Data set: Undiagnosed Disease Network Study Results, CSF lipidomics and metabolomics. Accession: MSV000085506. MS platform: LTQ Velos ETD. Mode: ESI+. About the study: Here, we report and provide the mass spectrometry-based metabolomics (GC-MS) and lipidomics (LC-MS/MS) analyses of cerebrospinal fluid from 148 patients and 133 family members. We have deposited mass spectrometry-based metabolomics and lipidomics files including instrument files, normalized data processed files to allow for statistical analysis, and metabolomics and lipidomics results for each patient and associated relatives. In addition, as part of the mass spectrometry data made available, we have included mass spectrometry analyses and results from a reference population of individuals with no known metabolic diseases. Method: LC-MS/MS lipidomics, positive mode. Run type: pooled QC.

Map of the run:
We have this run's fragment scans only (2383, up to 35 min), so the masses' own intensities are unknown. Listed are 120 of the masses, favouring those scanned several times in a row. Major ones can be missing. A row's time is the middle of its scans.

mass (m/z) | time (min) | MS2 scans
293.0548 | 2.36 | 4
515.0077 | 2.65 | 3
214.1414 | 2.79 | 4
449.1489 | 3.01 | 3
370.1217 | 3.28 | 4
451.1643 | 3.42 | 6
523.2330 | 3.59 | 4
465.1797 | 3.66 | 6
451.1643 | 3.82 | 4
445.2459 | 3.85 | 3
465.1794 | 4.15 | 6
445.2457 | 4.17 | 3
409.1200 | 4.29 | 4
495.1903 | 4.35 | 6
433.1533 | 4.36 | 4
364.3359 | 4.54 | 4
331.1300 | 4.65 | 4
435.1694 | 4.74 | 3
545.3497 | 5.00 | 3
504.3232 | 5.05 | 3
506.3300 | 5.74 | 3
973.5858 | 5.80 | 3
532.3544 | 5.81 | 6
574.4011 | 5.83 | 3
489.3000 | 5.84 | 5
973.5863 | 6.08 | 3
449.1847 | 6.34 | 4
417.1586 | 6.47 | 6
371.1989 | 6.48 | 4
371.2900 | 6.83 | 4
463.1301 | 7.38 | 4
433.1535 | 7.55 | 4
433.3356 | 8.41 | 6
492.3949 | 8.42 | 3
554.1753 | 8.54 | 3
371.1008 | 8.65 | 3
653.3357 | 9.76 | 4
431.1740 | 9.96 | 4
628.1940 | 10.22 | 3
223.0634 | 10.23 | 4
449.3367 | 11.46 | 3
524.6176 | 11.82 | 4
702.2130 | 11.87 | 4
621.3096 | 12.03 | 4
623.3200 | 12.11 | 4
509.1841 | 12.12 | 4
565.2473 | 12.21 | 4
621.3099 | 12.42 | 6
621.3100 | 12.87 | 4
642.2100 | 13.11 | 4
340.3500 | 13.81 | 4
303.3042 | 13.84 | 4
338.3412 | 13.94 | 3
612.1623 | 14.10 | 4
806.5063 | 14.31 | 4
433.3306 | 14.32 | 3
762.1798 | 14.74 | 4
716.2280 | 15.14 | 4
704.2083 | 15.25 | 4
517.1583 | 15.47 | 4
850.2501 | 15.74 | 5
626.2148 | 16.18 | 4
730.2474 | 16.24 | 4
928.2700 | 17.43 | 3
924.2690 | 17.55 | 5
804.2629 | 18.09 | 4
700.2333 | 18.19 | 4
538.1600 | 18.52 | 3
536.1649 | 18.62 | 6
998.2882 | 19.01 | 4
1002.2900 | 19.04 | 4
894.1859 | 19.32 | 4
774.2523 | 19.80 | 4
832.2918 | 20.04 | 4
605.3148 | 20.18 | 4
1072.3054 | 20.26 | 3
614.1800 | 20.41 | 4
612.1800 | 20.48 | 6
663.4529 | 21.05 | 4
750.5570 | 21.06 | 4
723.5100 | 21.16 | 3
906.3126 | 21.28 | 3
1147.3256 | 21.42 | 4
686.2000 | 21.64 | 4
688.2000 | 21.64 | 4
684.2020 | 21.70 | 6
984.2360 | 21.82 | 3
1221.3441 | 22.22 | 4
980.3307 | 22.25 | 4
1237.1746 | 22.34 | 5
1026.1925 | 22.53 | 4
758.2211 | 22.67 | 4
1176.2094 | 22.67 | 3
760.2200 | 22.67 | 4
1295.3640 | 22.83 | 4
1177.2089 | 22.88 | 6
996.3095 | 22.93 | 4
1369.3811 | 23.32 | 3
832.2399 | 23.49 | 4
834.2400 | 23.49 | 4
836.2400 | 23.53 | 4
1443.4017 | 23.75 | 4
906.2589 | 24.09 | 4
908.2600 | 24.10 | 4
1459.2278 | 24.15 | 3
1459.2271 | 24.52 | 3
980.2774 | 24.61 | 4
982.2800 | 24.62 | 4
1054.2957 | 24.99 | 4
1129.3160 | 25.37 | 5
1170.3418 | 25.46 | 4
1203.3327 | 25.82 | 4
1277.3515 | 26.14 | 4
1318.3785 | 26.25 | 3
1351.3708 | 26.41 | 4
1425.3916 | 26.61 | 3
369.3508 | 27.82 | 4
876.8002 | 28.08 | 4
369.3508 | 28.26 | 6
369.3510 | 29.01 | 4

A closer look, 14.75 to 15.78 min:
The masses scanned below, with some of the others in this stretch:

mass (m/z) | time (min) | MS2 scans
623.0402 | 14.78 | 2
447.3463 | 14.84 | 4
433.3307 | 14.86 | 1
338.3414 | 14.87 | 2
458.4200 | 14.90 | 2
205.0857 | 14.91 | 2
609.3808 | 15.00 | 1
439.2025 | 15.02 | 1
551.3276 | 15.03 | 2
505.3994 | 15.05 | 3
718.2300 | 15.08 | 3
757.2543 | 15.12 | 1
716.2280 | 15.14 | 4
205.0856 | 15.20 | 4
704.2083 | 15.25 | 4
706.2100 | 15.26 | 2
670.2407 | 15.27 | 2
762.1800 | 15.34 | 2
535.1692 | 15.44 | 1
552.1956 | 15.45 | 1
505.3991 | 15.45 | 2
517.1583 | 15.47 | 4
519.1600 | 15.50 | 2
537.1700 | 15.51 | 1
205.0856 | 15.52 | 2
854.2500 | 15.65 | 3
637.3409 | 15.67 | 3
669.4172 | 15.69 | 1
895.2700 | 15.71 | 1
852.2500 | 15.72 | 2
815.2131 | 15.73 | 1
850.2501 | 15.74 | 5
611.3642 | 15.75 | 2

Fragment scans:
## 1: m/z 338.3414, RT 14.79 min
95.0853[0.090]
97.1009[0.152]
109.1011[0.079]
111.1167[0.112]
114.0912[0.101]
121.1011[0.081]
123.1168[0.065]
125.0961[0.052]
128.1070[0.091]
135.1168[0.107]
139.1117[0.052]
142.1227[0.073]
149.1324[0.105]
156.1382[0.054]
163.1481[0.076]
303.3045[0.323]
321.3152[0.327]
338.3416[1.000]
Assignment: A weak lead: FA 22:1 amide, C22H43NO, [M+H]+.
Peaks: 95.0853: C7H11+ | 97.1009: C7H13+ | 109.1011: C8H13+ | 111.1167: C8H15+ | 114.0912: C6H12NO+ | 121.1011: C9H13+ | 123.1168: C9H15+ | 125.0961: C8H13O+ | 128.1070: C7H14NO+ | 135.1168: C10H15+ | 139.1117: C9H15O+ | 142.1227: C8H16NO+ | 149.1324: C11H17+ | 156.1382: C9H18NO+ | 163.1481: C12H19+ | 303.3045: C22H39+ loss of H2O + NH3 | 321.3152: C22H41O+ loss of NH3 | 338.3416: C22H44NO+ (precursor)

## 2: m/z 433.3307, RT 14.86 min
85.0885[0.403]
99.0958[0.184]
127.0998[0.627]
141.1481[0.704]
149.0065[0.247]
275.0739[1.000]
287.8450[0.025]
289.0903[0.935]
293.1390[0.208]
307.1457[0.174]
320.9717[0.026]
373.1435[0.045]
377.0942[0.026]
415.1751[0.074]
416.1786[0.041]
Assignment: Tentative composition C27H45O4+. A better scan would help confirm this. Some main peaks are unassigned, so the spectrum may be mixed.

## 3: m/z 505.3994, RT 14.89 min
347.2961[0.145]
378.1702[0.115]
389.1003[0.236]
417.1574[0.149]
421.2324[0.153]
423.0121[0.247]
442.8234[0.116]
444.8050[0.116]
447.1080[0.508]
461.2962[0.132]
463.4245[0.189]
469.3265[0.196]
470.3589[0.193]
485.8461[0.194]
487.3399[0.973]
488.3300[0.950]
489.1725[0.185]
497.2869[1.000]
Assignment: Tentative composition C30H53N2O4+. A better scan would help confirm this. Some main peaks are unassigned, so the spectrum may be mixed.

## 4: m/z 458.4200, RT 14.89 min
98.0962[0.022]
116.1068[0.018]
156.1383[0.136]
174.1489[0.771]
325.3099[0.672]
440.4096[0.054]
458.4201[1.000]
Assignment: Ion formula C27H56NO4+; adduct and structure open. A better scan would help confirm this.
Peaks: 156.1383: C9H18NO+ | 174.1489: C9H20NO2+ | 325.3099: C21H41O2+ | 440.4096: C27H54NO3+ loss of H2O | 458.4201: C27H56NO4+ (precursor)

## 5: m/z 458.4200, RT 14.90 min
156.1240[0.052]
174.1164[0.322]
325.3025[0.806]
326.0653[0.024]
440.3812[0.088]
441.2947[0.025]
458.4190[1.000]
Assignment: Ion formula C27H56NO4+; adduct and structure open. A better scan would help confirm this. Some main peaks are unassigned, so the spectrum may be mixed.

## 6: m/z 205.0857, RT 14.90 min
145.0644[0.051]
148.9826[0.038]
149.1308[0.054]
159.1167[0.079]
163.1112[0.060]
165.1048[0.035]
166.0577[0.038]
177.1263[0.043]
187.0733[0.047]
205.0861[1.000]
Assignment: Tentative composition C12H13O3+. A better scan would help confirm this.

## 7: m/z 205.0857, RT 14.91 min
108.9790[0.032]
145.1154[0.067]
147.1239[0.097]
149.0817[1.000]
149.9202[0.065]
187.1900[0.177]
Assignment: Tentative composition C12H13O3+. A better scan would help confirm this. Some main peaks are unassigned, so the spectrum may be mixed.

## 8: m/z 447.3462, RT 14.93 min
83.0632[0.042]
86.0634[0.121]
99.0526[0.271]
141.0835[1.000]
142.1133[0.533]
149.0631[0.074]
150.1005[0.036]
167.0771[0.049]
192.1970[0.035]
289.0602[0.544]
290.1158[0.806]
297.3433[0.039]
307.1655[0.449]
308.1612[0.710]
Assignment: Tentative composition C28H47O4+. A better scan would help confirm this. Some main peaks are unassigned, so the spectrum may be mixed.

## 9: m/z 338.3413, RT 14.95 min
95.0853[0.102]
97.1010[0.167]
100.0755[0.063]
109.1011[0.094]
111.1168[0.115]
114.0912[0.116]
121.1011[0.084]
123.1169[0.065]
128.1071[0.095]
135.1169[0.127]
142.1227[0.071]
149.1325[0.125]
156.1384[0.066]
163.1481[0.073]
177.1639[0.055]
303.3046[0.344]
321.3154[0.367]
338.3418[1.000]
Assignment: A weak lead: FA 22:1 amide, C22H43NO, [M+H]+.
Peaks: 95.0853: C7H11+ | 97.1010: C7H13+ | 100.0755: C5H10NO+ | 109.1011: C8H13+ | 111.1168: C8H15+ | 114.0912: C6H12NO+ | 121.1011: C9H13+ | 123.1169: C9H15+ | 128.1071: C7H14NO+ | 135.1169: C10H15+ | 142.1227: C8H16NO+ | 149.1325: C11H17+ | 156.1384: C9H18NO+ | 163.1481: C12H19+ | 177.1639: C13H21+ | 303.3046: C22H39+ loss of H2O + NH3 | 321.3154: C22H41O+ loss of NH3 | 338.3418: C22H44NO+ (precursor)

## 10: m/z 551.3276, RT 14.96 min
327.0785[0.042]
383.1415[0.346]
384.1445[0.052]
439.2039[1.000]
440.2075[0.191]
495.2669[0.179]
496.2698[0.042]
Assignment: Tentatively bis(2,4-ditert-butylphenyl) phenyl phosphate, CC(C)(C)c1ccc(OP(=O)(Oc2ccccc2)Oc2ccc(C(C)(C)C)cc2C(C)(C)C)c(C(C)(C)C)c1 (C34H47O4P, [M+H]+). Class: Organic phosphoric acids and derivatives.
Candidates for C34H47O4P [M+H]+, with the chance of each: bis(2,4-ditert-butylphenyl) phenyl phosphate, CC(C)(C)c1ccc(OP(=O)(Oc2ccccc2)Oc2ccc(C(C)(C)C)cc2C(C)(C)C)c(C(C)(C)C)c1 (0.53) | other (0.47)
Peaks: 327.0785: C18H16O4P+ | 383.1415: C22H24O4P+ | 439.2039: C26H32O4P+ | 495.2669: C30H40O4P+ loss of C4H8

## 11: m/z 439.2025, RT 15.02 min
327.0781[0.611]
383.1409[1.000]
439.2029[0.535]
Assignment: Ion C26H32O4P+, likely [M+H]+ of C26H31O4P; structure open.
Peaks: 327.0781: C18H16O4P+ | 383.1409: C22H24O4P+ loss of C4H8 | 439.2029: C26H32O4P+ (precursor)

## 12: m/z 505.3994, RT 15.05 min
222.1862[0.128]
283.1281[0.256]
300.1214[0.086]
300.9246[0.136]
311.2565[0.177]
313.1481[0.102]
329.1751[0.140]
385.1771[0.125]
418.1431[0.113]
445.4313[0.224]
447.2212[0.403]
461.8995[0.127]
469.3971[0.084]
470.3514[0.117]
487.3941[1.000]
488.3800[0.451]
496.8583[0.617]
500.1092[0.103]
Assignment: Tentative composition C30H53N2O4+.

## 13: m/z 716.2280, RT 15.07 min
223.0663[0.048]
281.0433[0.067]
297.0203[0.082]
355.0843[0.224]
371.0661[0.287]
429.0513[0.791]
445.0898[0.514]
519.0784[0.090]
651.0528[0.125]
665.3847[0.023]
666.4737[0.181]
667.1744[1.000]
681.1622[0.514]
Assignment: Reads as siloxane background ion. A better scan would help confirm this.

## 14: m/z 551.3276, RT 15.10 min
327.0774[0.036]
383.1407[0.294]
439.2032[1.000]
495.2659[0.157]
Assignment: Tentatively bis(2,4-ditert-butylphenyl) phenyl phosphate, CC(C)(C)c1ccc(OP(=O)(Oc2ccccc2)Oc2ccc(C(C)(C)C)cc2C(C)(C)C)c(C(C)(C)C)c1 (C34H47O4P, [M+H]+). Class: Organic phosphoric acids and derivatives.
Candidates for C34H47O4P [M+H]+, with the chance of each: bis(2,4-ditert-butylphenyl) phenyl phosphate, CC(C)(C)c1ccc(OP(=O)(Oc2ccccc2)Oc2ccc(C(C)(C)C)cc2C(C)(C)C)c(C(C)(C)C)c1 (0.55) | other (0.45)
Peaks: 383.1407: C22H24O4P+ | 439.2032: C26H32O4P+ | 495.2659: C30H40O4P+ loss of C4H8

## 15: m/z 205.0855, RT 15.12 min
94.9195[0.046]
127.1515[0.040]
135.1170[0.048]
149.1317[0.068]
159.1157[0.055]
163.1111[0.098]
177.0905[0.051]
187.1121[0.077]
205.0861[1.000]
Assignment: Tentative composition C12H13O3+. A better scan would help confirm this.

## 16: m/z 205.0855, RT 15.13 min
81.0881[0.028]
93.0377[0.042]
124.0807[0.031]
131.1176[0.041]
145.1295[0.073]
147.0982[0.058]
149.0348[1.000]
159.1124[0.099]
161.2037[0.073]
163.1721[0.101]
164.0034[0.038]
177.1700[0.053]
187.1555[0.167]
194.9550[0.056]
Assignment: Ion formula C12H13O3+; adduct and structure open. A better scan would help confirm this. Some main peaks are unassigned, so the spectrum may be mixed.

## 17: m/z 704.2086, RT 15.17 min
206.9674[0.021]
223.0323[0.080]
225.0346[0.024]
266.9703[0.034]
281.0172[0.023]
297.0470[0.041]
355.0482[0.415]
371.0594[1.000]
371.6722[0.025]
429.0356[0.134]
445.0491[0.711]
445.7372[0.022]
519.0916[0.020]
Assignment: Reads as siloxane background ion. A better scan would help confirm this.

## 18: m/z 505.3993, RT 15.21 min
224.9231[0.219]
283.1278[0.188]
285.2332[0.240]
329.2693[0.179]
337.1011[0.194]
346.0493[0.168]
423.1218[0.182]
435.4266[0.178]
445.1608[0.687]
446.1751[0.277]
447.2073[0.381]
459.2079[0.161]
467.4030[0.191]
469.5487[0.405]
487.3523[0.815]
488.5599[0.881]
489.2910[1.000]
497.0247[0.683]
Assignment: Tentative composition C30H53N2O4+. A better scan would help confirm this. Some main peaks are unassigned, so the spectrum may be mixed.

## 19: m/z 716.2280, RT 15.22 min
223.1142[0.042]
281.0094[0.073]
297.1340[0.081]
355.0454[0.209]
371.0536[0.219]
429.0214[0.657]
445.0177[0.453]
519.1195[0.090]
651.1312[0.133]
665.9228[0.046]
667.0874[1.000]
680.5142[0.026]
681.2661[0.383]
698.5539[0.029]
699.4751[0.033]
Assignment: Reads as siloxane background ion. A better scan would help confirm this.

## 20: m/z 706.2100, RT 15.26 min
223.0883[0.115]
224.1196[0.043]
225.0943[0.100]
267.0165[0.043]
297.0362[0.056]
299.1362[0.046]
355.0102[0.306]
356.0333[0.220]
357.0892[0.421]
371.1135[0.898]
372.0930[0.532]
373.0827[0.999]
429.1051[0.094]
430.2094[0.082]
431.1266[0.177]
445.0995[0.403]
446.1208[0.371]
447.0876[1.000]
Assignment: Reads as siloxane background ion. A better scan would help confirm this.

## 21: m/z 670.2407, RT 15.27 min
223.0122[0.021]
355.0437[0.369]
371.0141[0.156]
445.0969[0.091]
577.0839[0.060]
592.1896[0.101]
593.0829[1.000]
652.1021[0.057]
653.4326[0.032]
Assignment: Reads as siloxane background ion. A better scan would help confirm this.

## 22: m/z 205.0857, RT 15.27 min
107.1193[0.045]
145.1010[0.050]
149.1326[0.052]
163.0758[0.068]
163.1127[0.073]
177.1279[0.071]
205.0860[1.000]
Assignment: Tentative composition C12H13O3+. A better scan would help confirm this.

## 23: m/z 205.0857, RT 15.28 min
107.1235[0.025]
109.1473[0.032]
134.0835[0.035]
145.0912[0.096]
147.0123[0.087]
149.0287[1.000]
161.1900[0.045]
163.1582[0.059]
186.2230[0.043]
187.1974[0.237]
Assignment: Ion formula C12H13O3+; adduct and structure open. A better scan would help confirm this. Some main peaks are unassigned, so the spectrum may be mixed.

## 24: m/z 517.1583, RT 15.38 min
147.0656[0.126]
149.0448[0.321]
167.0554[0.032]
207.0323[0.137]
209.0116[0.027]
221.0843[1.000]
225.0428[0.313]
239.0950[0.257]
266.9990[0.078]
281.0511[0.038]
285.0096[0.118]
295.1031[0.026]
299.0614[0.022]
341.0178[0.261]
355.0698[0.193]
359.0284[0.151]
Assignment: Reads as siloxane background ion.

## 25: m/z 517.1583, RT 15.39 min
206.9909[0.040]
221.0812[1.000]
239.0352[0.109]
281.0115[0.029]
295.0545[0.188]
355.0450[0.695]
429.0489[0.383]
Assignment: Reads as siloxane background ion. A better scan would help confirm this.

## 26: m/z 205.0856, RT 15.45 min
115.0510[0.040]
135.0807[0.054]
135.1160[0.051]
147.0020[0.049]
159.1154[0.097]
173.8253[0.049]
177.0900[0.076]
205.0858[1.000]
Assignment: Tentative composition C12H13O3+. A better scan would help confirm this.

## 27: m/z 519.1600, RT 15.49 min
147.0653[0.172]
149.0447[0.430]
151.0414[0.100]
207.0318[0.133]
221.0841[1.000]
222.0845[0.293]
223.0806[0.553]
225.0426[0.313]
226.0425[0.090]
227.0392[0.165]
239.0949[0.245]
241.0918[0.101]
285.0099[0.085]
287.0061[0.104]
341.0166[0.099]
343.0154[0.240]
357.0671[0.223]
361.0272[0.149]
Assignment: Reads as siloxane background ion.

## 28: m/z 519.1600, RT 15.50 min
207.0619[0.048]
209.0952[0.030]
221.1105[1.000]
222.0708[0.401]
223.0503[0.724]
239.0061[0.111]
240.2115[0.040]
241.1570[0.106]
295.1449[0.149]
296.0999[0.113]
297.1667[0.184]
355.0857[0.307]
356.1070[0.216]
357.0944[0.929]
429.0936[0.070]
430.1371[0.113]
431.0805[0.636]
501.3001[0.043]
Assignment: Reads as siloxane background ion. A better scan would help confirm this.

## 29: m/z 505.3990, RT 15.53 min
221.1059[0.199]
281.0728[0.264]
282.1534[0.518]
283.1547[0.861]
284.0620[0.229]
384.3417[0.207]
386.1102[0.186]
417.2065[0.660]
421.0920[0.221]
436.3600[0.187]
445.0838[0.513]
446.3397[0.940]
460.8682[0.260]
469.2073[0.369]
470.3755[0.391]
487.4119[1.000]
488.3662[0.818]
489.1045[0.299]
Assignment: Tentative composition C30H53N2O4+. A better scan would help confirm this. Some main peaks are unassigned, so the spectrum may be mixed.

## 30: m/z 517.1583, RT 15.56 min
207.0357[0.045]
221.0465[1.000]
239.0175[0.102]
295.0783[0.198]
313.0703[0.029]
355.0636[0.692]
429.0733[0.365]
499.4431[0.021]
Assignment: Reads as siloxane background ion. A better scan would help confirm this.

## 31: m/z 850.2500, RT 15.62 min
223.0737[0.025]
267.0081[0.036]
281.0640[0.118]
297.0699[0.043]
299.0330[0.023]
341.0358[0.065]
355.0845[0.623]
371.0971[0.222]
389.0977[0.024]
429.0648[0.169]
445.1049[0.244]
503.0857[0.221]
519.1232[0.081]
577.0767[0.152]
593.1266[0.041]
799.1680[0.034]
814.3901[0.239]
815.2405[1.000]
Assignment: Reads as siloxane background ion. A better scan would help confirm this.

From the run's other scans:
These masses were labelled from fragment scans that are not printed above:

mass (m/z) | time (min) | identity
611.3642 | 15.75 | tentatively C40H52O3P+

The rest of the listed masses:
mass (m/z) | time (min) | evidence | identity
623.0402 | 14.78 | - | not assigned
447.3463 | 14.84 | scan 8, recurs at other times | tentatively C28H47O4+ (the spectrum may be mixed) (perhaps background, or a peak's tail)
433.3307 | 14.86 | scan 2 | tentatively C27H45O4+ (the spectrum may be mixed)
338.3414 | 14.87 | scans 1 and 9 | tentatively FA 22:1 amide, C22H43NO [M+H]+, usually a lab contaminant
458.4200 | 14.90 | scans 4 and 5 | probably C27H56NO4+
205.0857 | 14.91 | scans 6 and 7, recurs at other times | tentatively C12H13O3+ (perhaps background, or a peak's tail)
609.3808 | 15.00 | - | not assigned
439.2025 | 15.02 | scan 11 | probably C26H31O4P [M+H]+
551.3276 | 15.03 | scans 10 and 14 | tentatively bis(2,4-ditert-butylphenyl) phenyl phosphate, C34H47O4P [M+H]+, usually a lab contaminant
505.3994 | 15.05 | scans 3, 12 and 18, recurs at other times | tentatively C30H53N2O4+ (the spectrum may be mixed) (perhaps background, or a peak's tail)
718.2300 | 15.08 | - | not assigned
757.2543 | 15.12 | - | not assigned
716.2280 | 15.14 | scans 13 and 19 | probably a siloxane background ion
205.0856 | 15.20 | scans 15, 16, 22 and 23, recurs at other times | tentatively C12H13O3+ (perhaps background, or a peak's tail)
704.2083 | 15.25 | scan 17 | probably a siloxane background ion
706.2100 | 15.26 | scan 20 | probably a siloxane background ion
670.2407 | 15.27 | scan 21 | probably a siloxane background ion
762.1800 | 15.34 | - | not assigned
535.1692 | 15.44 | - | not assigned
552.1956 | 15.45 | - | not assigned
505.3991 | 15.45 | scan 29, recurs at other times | tentatively C30H53N2O4+ (the spectrum may be mixed) (perhaps background, or a peak's tail)
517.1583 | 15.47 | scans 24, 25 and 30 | probably a siloxane background ion
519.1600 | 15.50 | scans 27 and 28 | probably a siloxane background ion
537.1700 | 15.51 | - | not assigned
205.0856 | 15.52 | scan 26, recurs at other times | tentatively C12H13O3+ (perhaps background, or a peak's tail)
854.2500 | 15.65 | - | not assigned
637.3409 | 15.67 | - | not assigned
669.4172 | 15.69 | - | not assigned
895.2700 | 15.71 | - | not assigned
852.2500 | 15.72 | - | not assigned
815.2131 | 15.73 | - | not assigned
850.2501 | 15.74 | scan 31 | probably a siloxane background ion